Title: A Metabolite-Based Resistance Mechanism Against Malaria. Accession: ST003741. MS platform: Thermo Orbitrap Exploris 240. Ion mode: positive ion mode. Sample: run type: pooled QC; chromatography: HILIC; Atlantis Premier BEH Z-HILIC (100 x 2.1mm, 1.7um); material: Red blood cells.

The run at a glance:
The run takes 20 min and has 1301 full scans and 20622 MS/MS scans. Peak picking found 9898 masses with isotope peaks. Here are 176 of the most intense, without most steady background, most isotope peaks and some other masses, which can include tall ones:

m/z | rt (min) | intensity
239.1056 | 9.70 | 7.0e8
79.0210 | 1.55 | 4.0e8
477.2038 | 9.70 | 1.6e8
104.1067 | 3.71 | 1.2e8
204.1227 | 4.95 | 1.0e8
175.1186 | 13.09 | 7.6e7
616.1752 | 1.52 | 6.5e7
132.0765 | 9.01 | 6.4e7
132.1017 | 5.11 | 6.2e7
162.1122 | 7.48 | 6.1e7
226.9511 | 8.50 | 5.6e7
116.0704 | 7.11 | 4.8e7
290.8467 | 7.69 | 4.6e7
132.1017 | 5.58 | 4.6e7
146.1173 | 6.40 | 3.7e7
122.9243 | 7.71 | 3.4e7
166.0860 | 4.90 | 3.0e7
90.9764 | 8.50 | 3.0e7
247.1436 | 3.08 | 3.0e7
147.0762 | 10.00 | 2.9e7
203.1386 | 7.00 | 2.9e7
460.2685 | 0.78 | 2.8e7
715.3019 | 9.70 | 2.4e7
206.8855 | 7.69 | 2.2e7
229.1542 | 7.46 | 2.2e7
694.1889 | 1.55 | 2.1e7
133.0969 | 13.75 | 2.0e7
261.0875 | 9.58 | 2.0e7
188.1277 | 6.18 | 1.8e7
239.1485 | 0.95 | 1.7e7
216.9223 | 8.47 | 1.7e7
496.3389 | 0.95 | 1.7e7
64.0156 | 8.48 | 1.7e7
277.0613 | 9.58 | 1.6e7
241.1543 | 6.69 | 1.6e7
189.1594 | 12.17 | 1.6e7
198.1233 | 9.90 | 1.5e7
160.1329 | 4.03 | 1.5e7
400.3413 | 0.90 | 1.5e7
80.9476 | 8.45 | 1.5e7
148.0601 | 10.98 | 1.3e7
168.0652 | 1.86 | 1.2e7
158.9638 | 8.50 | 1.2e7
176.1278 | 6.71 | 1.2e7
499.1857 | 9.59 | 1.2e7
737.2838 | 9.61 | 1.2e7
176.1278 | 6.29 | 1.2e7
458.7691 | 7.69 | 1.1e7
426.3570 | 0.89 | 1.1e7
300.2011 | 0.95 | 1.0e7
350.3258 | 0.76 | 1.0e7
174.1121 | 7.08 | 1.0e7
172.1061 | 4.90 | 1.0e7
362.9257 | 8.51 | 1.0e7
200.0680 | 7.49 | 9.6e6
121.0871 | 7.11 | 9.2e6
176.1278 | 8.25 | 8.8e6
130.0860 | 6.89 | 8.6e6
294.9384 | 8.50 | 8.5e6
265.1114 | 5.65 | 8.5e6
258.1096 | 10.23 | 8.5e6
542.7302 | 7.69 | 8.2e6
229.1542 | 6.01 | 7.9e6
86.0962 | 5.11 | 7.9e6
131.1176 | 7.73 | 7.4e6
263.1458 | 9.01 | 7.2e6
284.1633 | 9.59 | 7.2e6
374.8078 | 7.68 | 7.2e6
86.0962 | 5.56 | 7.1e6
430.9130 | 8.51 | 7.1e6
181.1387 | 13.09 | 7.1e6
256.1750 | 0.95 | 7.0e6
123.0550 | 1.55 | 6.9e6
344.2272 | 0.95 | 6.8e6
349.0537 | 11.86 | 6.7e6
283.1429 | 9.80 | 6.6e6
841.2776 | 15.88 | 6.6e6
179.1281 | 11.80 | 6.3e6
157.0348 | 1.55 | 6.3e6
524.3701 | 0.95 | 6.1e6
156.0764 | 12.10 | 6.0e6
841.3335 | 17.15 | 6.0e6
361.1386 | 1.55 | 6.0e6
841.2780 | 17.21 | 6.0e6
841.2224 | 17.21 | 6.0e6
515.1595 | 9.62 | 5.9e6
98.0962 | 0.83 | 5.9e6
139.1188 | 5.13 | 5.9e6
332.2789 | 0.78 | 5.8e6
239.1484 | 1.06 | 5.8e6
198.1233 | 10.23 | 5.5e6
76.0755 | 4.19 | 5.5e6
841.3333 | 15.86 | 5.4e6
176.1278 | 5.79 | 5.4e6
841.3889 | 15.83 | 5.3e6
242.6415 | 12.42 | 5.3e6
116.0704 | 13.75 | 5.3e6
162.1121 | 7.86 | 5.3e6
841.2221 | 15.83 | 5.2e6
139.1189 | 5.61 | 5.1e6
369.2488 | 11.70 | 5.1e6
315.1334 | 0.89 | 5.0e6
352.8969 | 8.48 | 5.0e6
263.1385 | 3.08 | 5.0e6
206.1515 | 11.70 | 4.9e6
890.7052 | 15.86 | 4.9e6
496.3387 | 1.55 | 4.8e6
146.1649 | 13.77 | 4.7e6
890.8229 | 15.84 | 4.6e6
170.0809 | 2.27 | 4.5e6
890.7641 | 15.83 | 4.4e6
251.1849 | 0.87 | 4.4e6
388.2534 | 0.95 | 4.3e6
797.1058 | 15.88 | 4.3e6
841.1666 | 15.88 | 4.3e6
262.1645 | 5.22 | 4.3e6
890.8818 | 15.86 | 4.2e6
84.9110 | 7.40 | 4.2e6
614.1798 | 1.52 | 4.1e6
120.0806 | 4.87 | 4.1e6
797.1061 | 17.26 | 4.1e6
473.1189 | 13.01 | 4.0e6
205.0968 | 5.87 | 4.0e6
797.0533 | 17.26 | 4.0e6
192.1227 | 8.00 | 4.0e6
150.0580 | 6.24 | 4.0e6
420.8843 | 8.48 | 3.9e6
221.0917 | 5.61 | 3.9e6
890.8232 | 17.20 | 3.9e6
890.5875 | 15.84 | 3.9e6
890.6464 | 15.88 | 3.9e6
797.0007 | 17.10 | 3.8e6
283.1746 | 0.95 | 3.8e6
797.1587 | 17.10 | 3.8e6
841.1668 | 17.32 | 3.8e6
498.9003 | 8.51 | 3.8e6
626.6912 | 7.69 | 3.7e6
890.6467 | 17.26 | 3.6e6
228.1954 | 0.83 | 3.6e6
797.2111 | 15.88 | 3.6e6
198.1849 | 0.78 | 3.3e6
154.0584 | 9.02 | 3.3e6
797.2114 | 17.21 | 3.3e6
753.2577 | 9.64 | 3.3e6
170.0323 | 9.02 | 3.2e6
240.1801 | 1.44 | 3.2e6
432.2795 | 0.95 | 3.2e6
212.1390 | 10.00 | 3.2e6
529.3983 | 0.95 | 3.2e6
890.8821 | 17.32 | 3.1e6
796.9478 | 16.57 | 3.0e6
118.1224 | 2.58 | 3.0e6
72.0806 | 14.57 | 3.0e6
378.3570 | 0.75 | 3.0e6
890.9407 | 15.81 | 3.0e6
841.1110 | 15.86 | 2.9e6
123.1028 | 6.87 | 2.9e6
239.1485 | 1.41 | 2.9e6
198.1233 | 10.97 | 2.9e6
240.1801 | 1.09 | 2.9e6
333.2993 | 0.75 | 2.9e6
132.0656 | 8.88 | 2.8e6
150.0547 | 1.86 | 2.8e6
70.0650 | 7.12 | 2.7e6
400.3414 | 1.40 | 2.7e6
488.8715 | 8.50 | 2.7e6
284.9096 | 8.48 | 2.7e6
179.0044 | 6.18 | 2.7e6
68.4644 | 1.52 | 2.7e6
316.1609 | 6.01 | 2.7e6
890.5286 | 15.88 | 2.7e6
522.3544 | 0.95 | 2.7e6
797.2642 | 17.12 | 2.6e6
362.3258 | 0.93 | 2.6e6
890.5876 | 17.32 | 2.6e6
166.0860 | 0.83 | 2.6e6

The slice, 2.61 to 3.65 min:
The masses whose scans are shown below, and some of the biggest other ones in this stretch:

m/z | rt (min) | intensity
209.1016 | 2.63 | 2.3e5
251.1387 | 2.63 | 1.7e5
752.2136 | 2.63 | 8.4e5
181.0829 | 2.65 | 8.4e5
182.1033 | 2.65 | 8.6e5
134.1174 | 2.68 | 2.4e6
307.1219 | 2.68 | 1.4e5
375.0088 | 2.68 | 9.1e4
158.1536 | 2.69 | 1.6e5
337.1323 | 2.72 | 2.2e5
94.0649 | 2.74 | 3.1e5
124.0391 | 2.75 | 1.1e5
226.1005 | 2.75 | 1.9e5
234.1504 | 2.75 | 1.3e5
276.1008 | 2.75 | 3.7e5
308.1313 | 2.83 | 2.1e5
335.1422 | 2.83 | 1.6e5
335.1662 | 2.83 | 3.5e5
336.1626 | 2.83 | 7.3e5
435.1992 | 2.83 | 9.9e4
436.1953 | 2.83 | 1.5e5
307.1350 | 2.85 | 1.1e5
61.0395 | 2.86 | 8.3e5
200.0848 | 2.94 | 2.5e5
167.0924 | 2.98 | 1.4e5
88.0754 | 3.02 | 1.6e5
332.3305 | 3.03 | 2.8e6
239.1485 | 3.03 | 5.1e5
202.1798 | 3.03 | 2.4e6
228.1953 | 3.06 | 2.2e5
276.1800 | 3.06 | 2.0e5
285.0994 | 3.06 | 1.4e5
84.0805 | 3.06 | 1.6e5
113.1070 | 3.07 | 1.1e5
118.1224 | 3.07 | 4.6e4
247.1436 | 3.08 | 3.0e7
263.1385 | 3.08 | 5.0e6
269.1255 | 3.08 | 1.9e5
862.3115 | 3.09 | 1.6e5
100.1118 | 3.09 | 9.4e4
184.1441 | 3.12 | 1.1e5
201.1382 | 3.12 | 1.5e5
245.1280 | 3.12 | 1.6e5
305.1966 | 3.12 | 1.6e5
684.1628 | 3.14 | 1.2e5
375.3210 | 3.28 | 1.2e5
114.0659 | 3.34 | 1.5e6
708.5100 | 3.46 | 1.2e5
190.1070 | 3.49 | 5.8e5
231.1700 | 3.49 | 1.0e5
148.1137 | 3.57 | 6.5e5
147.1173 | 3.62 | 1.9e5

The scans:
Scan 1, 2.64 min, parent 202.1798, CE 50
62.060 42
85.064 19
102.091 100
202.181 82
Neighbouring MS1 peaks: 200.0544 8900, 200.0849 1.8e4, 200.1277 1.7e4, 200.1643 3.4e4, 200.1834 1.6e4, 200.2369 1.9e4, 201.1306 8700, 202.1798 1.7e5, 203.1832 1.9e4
[M+H]+ of C11H23NO2, probably 4-Hydroxy-1-(2-hydroxyethyl)-2,2,6,6-tetramethylpiperidine, CC1(C)CC(O)CC(C)(C)N1CCO. Class: Piperidines.
Candidates for C11H23NO2 [M+H]+, with the chance of each:
  4-Hydroxy-1-(2-hydroxyethyl)-2,2,6,6-tetramethylpiperidine, CC1(C)CC(O)CC(C)(C)N1CCO: 0.78
  1-(2-hydroxyethyl)-2,2,5,6-tetramethylpiperidin-4-ol, CC1C(O)CC(C)(C)N(CCO)C1C: 0.04
  1-(2-hydroxyethyl)-2,2,5,5-tetramethylpiperidin-4-ol, CC1(C)CN(CCO)C(C)(C)CC1O: 0.04
  something else: 0.14
Peak formulas, by exact mass:
  62.060: C2H8NO+
  85.064: C5H9O+
  102.091: C5H12NO+
  202.181: C11H24NO2+ precursor

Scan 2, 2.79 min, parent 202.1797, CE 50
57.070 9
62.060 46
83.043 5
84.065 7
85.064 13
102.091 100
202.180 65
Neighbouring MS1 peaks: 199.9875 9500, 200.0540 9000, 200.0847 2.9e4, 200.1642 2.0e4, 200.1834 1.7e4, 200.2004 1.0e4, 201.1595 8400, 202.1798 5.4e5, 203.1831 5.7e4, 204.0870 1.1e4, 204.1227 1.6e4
[M+H]+ of C11H23NO2, probably 4-Hydroxy-1-(2-hydroxyethyl)-2,2,6,6-tetramethylpiperidine, CC1(C)CC(O)CC(C)(C)N1CCO. Class: Piperidines.
Candidates for C11H23NO2 [M+H]+, with the chance of each:
  4-Hydroxy-1-(2-hydroxyethyl)-2,2,6,6-tetramethylpiperidine, CC1(C)CC(O)CC(C)(C)N1CCO: 0.78
  1-(2-hydroxyethyl)-2,2,5,6-tetramethylpiperidin-4-ol, CC1C(O)CC(C)(C)N(CCO)C1C: 0.04
  1-(2-hydroxyethyl)-2,2,5,5-tetramethylpiperidin-4-ol, CC1(C)CN(CCO)C(C)(C)CC1O: 0.04
  something else: 0.14
Peak formulas, by exact mass:
  57.070: C4H9+
  62.060: C2H8NO+
  85.064: C5H9O+
  102.091: C5H12NO+
  202.180: C11H24NO2+ precursor

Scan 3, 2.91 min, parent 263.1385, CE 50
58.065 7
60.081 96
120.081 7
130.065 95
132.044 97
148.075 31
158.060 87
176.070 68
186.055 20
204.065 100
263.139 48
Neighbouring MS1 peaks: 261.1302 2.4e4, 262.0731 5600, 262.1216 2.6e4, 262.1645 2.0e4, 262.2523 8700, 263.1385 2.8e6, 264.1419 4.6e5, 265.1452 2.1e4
Composition C14H19N2O3+; not identified further.
Peak formulas, by exact mass:
  58.065: C3H8N+
  60.081: C3H10N+
  120.081: C8H10N+
  130.065: C9H8N+
  132.044: C8H6NO+
  148.075: C9H10NO+
  158.060: C10H8NO+
  176.070: C10H10NO2+ loss of C4H9NO
  186.055: C11H8NO2+
  204.065: C11H10NO3+ loss of C3H9N
  263.139: C14H19N2O3+ precursor

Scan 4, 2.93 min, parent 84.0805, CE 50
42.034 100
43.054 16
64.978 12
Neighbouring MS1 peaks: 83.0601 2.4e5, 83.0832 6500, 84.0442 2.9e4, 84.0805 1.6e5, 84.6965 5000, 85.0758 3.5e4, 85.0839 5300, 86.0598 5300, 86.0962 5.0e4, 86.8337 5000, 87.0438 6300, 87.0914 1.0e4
Composition C5H10N+; not identified further. May be an in-source fragment.
Peak formulas, by exact mass:
  42.034: C2H4N+ loss of C3H6
  43.054: C3H7+ loss of C2H3N

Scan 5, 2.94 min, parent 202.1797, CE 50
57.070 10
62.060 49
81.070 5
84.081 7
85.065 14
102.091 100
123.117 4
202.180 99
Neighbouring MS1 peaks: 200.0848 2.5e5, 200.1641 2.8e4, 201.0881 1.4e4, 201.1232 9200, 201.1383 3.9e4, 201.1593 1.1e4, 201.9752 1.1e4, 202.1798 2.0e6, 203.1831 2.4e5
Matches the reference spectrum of 4-Hydroxy-1-(2-hydroxyethyl)-2,2,6,6-tetramethylpiperidine. Formula C11H23NO2, ion [M+H]+, structure CC1(C)CC(O)CC(C)(C)N1CCO.
Peak formulas, by exact mass:
  57.070: C4H9+
  62.060: C2H8NO+
  81.070: C6H9+
  84.081: C5H10N+ tetrahydropyridinium (piperidine type)
  85.065: C5H9O+
  102.091: C5H12NO+
  123.117: C9H15+
  202.180: C11H24NO2+ precursor

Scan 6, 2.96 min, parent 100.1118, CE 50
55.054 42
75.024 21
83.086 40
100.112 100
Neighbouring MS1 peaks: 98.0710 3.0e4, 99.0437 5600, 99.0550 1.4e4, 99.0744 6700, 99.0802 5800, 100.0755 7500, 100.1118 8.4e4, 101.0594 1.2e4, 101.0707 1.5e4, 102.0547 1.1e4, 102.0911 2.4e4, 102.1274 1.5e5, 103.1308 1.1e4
Composition C6H14N+; not identified further.
Peak formulas, by exact mass:
  55.054: C4H7+ loss of C2H7N
  83.086: C6H11+ loss of NH3
  100.112: C6H14N+ precursor

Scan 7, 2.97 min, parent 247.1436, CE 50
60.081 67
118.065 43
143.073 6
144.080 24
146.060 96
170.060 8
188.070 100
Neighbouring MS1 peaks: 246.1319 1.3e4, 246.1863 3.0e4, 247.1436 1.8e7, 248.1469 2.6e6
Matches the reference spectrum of Hypaphorine. Formula C14H18N2O2, ion [M+H]+, structure C[N+](C)(C)C(Cc1c[nH]c2ccccc12)C(=O)[O-]. Class: Organic acids and derivatives > Carboxylic acids and derivatives.
Peak formulas, by exact mass:
  60.081: C3H10N+ protonated trimethylamine
  118.065: C8H8N+ (*c1c[nH]c2ccccc12)
  144.080: C10H10N+
  146.060: C9H8NO+
  170.060: C11H8NO+
  188.070: C11H10NO2+ loss of C3H9N

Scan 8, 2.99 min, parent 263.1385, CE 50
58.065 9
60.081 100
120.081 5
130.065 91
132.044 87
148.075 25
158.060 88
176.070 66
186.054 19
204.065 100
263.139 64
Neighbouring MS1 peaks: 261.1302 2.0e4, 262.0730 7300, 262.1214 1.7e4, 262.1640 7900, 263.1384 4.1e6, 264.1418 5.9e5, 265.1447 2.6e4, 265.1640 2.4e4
Composition C14H19N2O3+; not identified further.
Peak formulas, by exact mass:
  58.065: C3H8N+
  60.081: C3H10N+
  120.081: C8H10N+
  130.065: C9H8N+
  132.044: C8H6NO+
  148.075: C9H10NO+
  158.060: C10H8NO+
  176.070: C10H10NO2+ loss of C4H9NO
  186.054: C11H8NO2+
  204.065: C11H10NO3+ loss of C3H9N
  263.139: C14H19N2O3+ precursor

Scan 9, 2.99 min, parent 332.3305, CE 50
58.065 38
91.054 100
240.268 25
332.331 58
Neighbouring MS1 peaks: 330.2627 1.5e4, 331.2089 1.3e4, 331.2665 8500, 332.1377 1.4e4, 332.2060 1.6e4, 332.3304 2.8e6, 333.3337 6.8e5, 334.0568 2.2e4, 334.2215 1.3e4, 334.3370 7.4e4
Benzyl-dimethyl-tetradecylammonium, CCCCCCCCCCCCCC[N+](C)(C)Cc1ccccc1 or a close isomer (C23H42N, [M]+). Class: Benzene and substituted derivatives.
Peak formulas, by exact mass:
  58.065: C3H8N+
  91.054: C7H7+
  240.268: C16H34N+ loss of C7H8
  332.331: C23H42N+ precursor

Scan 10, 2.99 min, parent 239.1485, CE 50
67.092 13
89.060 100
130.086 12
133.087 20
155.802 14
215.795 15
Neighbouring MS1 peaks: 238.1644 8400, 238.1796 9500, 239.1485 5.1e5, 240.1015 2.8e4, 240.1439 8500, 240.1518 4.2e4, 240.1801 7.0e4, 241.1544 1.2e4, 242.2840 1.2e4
[M+H]+ of C10H22O6; best candidate, uncertain: pentaethylene glycol, OCCOCCOCCOCCOCCO.
Candidates for C10H22O6 [M+H]+, with the chance of each:
  pentaethylene glycol, OCCOCCOCCOCCOCCO: 0.57
  something else: 0.43
Peak formulas, by exact mass:
  89.060: C4H9O2+
  133.087: C6H13O3+

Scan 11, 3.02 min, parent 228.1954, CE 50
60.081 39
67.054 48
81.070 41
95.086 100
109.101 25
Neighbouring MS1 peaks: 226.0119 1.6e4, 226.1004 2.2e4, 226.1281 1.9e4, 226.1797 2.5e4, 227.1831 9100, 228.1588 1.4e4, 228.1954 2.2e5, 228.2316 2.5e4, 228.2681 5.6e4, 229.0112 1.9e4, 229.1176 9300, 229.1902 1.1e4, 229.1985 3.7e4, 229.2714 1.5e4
Composition C13H26NO2+; not identified further.
Peak formulas, by exact mass:
  60.081: C3H10N+
  67.054: C5H7+
  81.070: C6H9+
  95.086: C7H11+
  109.101: C8H13+

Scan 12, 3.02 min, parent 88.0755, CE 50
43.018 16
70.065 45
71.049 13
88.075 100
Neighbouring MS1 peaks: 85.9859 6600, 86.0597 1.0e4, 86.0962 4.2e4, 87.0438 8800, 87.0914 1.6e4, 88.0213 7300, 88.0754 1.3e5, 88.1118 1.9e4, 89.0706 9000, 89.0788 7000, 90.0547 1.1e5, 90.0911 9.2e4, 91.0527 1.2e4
C4H10NO+; most likely C4H9NO as [M+H]+. No structure assigned.
Candidates for C4H9NO [M+H]+, with the chance of each:
  3-aminobutan-2-one, CC(=O)C(C)N: 0.12
  4-iminobutan-2-ol, CC(O)CC=N: 0.03
  something else: 0.85
Peak formulas, by exact mass:
  43.018: C2H3O+ loss of C2H7N
  70.065: C4H8N+ loss of H2O
  71.049: C4H7O+ loss of NH3
  88.075: C4H10NO+ precursor

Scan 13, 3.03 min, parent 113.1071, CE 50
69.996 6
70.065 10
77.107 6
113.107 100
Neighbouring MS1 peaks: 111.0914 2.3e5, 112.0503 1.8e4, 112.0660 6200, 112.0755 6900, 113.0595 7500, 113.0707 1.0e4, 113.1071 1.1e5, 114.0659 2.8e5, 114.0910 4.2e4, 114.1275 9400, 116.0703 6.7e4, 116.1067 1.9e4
C6H13N2+; most likely C6H12N2 as [M+H]+. No structure assigned.

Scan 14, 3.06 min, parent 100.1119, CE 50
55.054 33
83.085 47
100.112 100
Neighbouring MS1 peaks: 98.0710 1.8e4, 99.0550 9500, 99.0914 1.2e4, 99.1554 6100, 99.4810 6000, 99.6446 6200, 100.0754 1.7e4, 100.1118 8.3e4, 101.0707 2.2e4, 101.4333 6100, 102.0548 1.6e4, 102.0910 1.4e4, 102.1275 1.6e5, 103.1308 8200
Composition C6H14N+; not identified further.
Peak formulas, by exact mass:
  55.054: C4H7+ loss of C2H7N
  83.085: C6H11+ loss of NH3
  100.112: C6H14N+ precursor

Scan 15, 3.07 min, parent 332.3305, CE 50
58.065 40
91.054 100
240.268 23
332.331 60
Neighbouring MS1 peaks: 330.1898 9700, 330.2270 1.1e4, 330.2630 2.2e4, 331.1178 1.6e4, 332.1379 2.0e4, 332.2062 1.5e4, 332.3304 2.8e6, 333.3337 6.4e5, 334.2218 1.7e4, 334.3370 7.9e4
Benzyl-dimethyl-tetradecylammonium, CCCCCCCCCCCCCC[N+](C)(C)Cc1ccccc1 or a close isomer (C23H42N, [M]+). Class: Benzene and substituted derivatives.
Peak formulas, by exact mass:
  58.065: C3H8N+
  91.054: C7H7+
  240.268: C16H34N+ loss of C7H8
  332.331: C23H42N+ precursor

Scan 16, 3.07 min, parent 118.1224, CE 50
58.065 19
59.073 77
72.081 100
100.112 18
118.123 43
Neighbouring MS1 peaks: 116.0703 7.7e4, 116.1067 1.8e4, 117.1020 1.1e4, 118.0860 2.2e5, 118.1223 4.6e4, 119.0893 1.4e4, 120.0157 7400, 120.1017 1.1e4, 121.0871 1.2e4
Composition C6H16NO+; not identified further. Class: Organonitrogen compounds.
Candidates for C6H16NO [M]+, with the chance of each:
  2-methylcholine, CC(O)C[N+](C)(C)C: 0.10
  something else: 0.90
Peak formulas, by exact mass:
  58.065: C3H8N+ loss of C3H8O
  72.081: C4H10N+ loss of C2H6O
  100.112: C6H14N+ loss of H2O
  118.123: C6H16NO+ precursor

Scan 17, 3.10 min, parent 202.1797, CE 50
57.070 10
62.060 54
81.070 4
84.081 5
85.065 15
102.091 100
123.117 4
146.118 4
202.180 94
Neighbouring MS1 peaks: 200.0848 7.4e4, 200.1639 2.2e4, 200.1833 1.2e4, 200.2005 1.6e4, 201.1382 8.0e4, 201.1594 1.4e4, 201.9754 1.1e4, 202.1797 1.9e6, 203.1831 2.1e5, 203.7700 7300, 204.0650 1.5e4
4-Hydroxy-1-(2-hydroxyethyl)-2,2,6,6-tetramethylpiperidine, C11H23NO2, [M+H]+, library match (level 2). SMILES CC1(C)CC(O)CC(C)(C)N1CCO.
Peak formulas, by exact mass:
  57.070: C4H9+
  62.060: C2H8NO+
  81.070: C6H9+
  84.081: C5H10N+ tetrahydropyridinium (piperidine type)
  85.065: C5H9O+
  102.091: C5H12NO+
  123.117: C9H15+
  146.118: C7H16NO2+ loss of C4H8
  202.180: C11H24NO2+ precursor

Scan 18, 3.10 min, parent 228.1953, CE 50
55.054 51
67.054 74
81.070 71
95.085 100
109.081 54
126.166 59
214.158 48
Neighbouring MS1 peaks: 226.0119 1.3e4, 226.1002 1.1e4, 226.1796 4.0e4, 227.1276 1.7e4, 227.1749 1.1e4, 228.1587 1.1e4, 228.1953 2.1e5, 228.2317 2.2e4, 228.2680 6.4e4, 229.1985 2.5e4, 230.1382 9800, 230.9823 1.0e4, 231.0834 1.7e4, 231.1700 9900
Composition C13H26NO2+; not identified further.
Peak formulas, by exact mass:
  55.054: C4H7+
  67.054: C5H7+
  81.070: C6H9+
  95.085: C7H11+

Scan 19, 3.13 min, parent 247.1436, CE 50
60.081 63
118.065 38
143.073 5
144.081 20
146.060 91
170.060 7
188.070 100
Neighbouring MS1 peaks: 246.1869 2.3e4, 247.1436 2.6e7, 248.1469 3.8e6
C14H18N2O2, seen as [M+H]+. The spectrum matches Hypaphorine, C[N+](C)(C)C(Cc1c[nH]c2ccccc12)C(=O)[O-] (MSI level 2). (Organic acids and derivatives / Carboxylic acids and derivatives).
Peak formulas, by exact mass:
  60.081: C3H10N+ protonated trimethylamine
  118.065: C8H8N+ (*c1c[nH]c2ccccc12)
  144.081: C10H10N+
  146.060: C9H8NO+
  170.060: C11H8NO+
  188.070: C11H10NO2+ loss of C3H9N

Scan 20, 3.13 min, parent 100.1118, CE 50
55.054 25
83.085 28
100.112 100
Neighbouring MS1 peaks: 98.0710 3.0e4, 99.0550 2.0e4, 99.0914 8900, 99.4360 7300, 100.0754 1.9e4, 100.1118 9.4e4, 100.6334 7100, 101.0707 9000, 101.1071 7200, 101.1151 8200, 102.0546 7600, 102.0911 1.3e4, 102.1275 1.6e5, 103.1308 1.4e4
Composition C6H14N+; not identified further.
Peak formulas, by exact mass:
  55.054: C4H7+ loss of C2H7N
  83.085: C6H11+ loss of NH3
  100.112: C6H14N+ precursor

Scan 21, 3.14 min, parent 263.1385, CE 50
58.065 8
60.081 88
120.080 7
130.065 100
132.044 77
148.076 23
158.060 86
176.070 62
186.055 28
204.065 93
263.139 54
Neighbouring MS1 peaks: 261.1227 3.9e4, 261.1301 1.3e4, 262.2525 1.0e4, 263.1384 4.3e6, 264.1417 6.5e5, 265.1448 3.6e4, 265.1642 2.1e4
Composition C14H19N2O3+; not identified further.
Peak formulas, by exact mass:
  58.065: C3H8N+
  60.081: C3H10N+
  120.080: C8H10N+
  130.065: C9H8N+
  132.044: C8H6NO+
  148.076: C9H10NO+
  158.060: C10H8NO+
  176.070: C10H10NO2+ loss of C4H9NO
  186.055: C11H8NO2+
  204.065: C11H10NO3+ loss of C3H9N
  263.139: C14H19N2O3+ precursor

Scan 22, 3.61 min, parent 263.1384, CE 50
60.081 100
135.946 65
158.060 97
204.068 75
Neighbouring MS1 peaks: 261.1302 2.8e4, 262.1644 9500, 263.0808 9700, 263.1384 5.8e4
Tentative composition C14H19N2O3+.
Peak formulas, by exact mass:
  60.081: C3H10N+
  158.060: C10H8NO+

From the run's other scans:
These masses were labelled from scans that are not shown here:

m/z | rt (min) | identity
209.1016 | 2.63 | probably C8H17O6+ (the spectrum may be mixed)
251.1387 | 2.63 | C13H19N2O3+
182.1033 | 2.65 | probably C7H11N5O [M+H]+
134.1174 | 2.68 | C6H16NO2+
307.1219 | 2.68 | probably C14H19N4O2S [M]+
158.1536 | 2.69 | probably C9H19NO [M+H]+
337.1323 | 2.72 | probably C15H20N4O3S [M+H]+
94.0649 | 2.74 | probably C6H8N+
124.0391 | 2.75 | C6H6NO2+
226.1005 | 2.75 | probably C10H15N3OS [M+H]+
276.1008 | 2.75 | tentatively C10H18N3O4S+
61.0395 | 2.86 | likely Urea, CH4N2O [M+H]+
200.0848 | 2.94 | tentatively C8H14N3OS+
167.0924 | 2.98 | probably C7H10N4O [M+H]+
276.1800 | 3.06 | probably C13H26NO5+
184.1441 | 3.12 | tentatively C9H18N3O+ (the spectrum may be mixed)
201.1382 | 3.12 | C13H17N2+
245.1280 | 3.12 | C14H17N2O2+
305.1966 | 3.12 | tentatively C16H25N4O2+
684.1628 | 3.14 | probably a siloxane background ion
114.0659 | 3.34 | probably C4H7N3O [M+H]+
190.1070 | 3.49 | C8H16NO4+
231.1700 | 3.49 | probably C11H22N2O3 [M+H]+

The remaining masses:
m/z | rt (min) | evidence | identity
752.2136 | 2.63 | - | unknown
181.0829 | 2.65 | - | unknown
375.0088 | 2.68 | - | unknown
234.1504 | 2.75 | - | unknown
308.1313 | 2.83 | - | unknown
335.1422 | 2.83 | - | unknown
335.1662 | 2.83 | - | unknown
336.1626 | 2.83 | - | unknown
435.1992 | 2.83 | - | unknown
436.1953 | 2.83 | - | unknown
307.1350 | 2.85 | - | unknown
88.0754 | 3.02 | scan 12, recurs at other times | probably C4H9NO [M+H]+ (perhaps background, or a peak's tail)
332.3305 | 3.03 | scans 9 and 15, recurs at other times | Benzyl-dimethyl-tetradecylammonium or an isomer, C23H42N [M]+, usually a lab contaminant (perhaps background, or a peak's tail)
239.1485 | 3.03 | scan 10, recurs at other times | tentatively pentaethylene glycol, C10H22O6 [M+H]+, usually a lab contaminant (perhaps background, or a peak's tail)
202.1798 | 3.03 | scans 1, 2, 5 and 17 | likely 4-Hydroxy-1-(2-hydroxyethyl)-2,2,6,6-tetramethylpiperidine, C11H23NO2 [M+H]+, usually a lab contaminant
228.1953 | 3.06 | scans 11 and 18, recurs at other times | C13H26NO2+ (perhaps background, or a peak's tail)
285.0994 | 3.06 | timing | probably [M+K]+ of the molecule that gives 247.1436 (putatively Hypaphorine)
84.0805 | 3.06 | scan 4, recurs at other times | C5H10N+ (perhaps background, or a peak's tail)
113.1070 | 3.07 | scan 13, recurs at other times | probably C6H12N2 [M+H]+ (perhaps background, or a peak's tail)
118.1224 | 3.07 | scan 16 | C6H16NO+
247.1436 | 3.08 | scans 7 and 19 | putatively Hypaphorine, C14H18N2O2 [M+H]+
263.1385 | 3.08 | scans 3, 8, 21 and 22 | C14H19N2O3+
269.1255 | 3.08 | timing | probably [M+Na]+ of the molecule that gives 247.1436 (putatively Hypaphorine)
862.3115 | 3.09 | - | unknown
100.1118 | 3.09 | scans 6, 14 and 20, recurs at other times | C6H14N+ (perhaps background, or a peak's tail)
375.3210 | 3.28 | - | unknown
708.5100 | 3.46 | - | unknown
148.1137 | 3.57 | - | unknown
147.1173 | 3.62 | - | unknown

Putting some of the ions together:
- At 3.08 min, 3 masses probably come from one molecule, putatively Hypaphorine (C14H18N2O2): 247.1436 [M+H]+, 269.1255 [M+Na]+ and 285.0994 [M+K]+.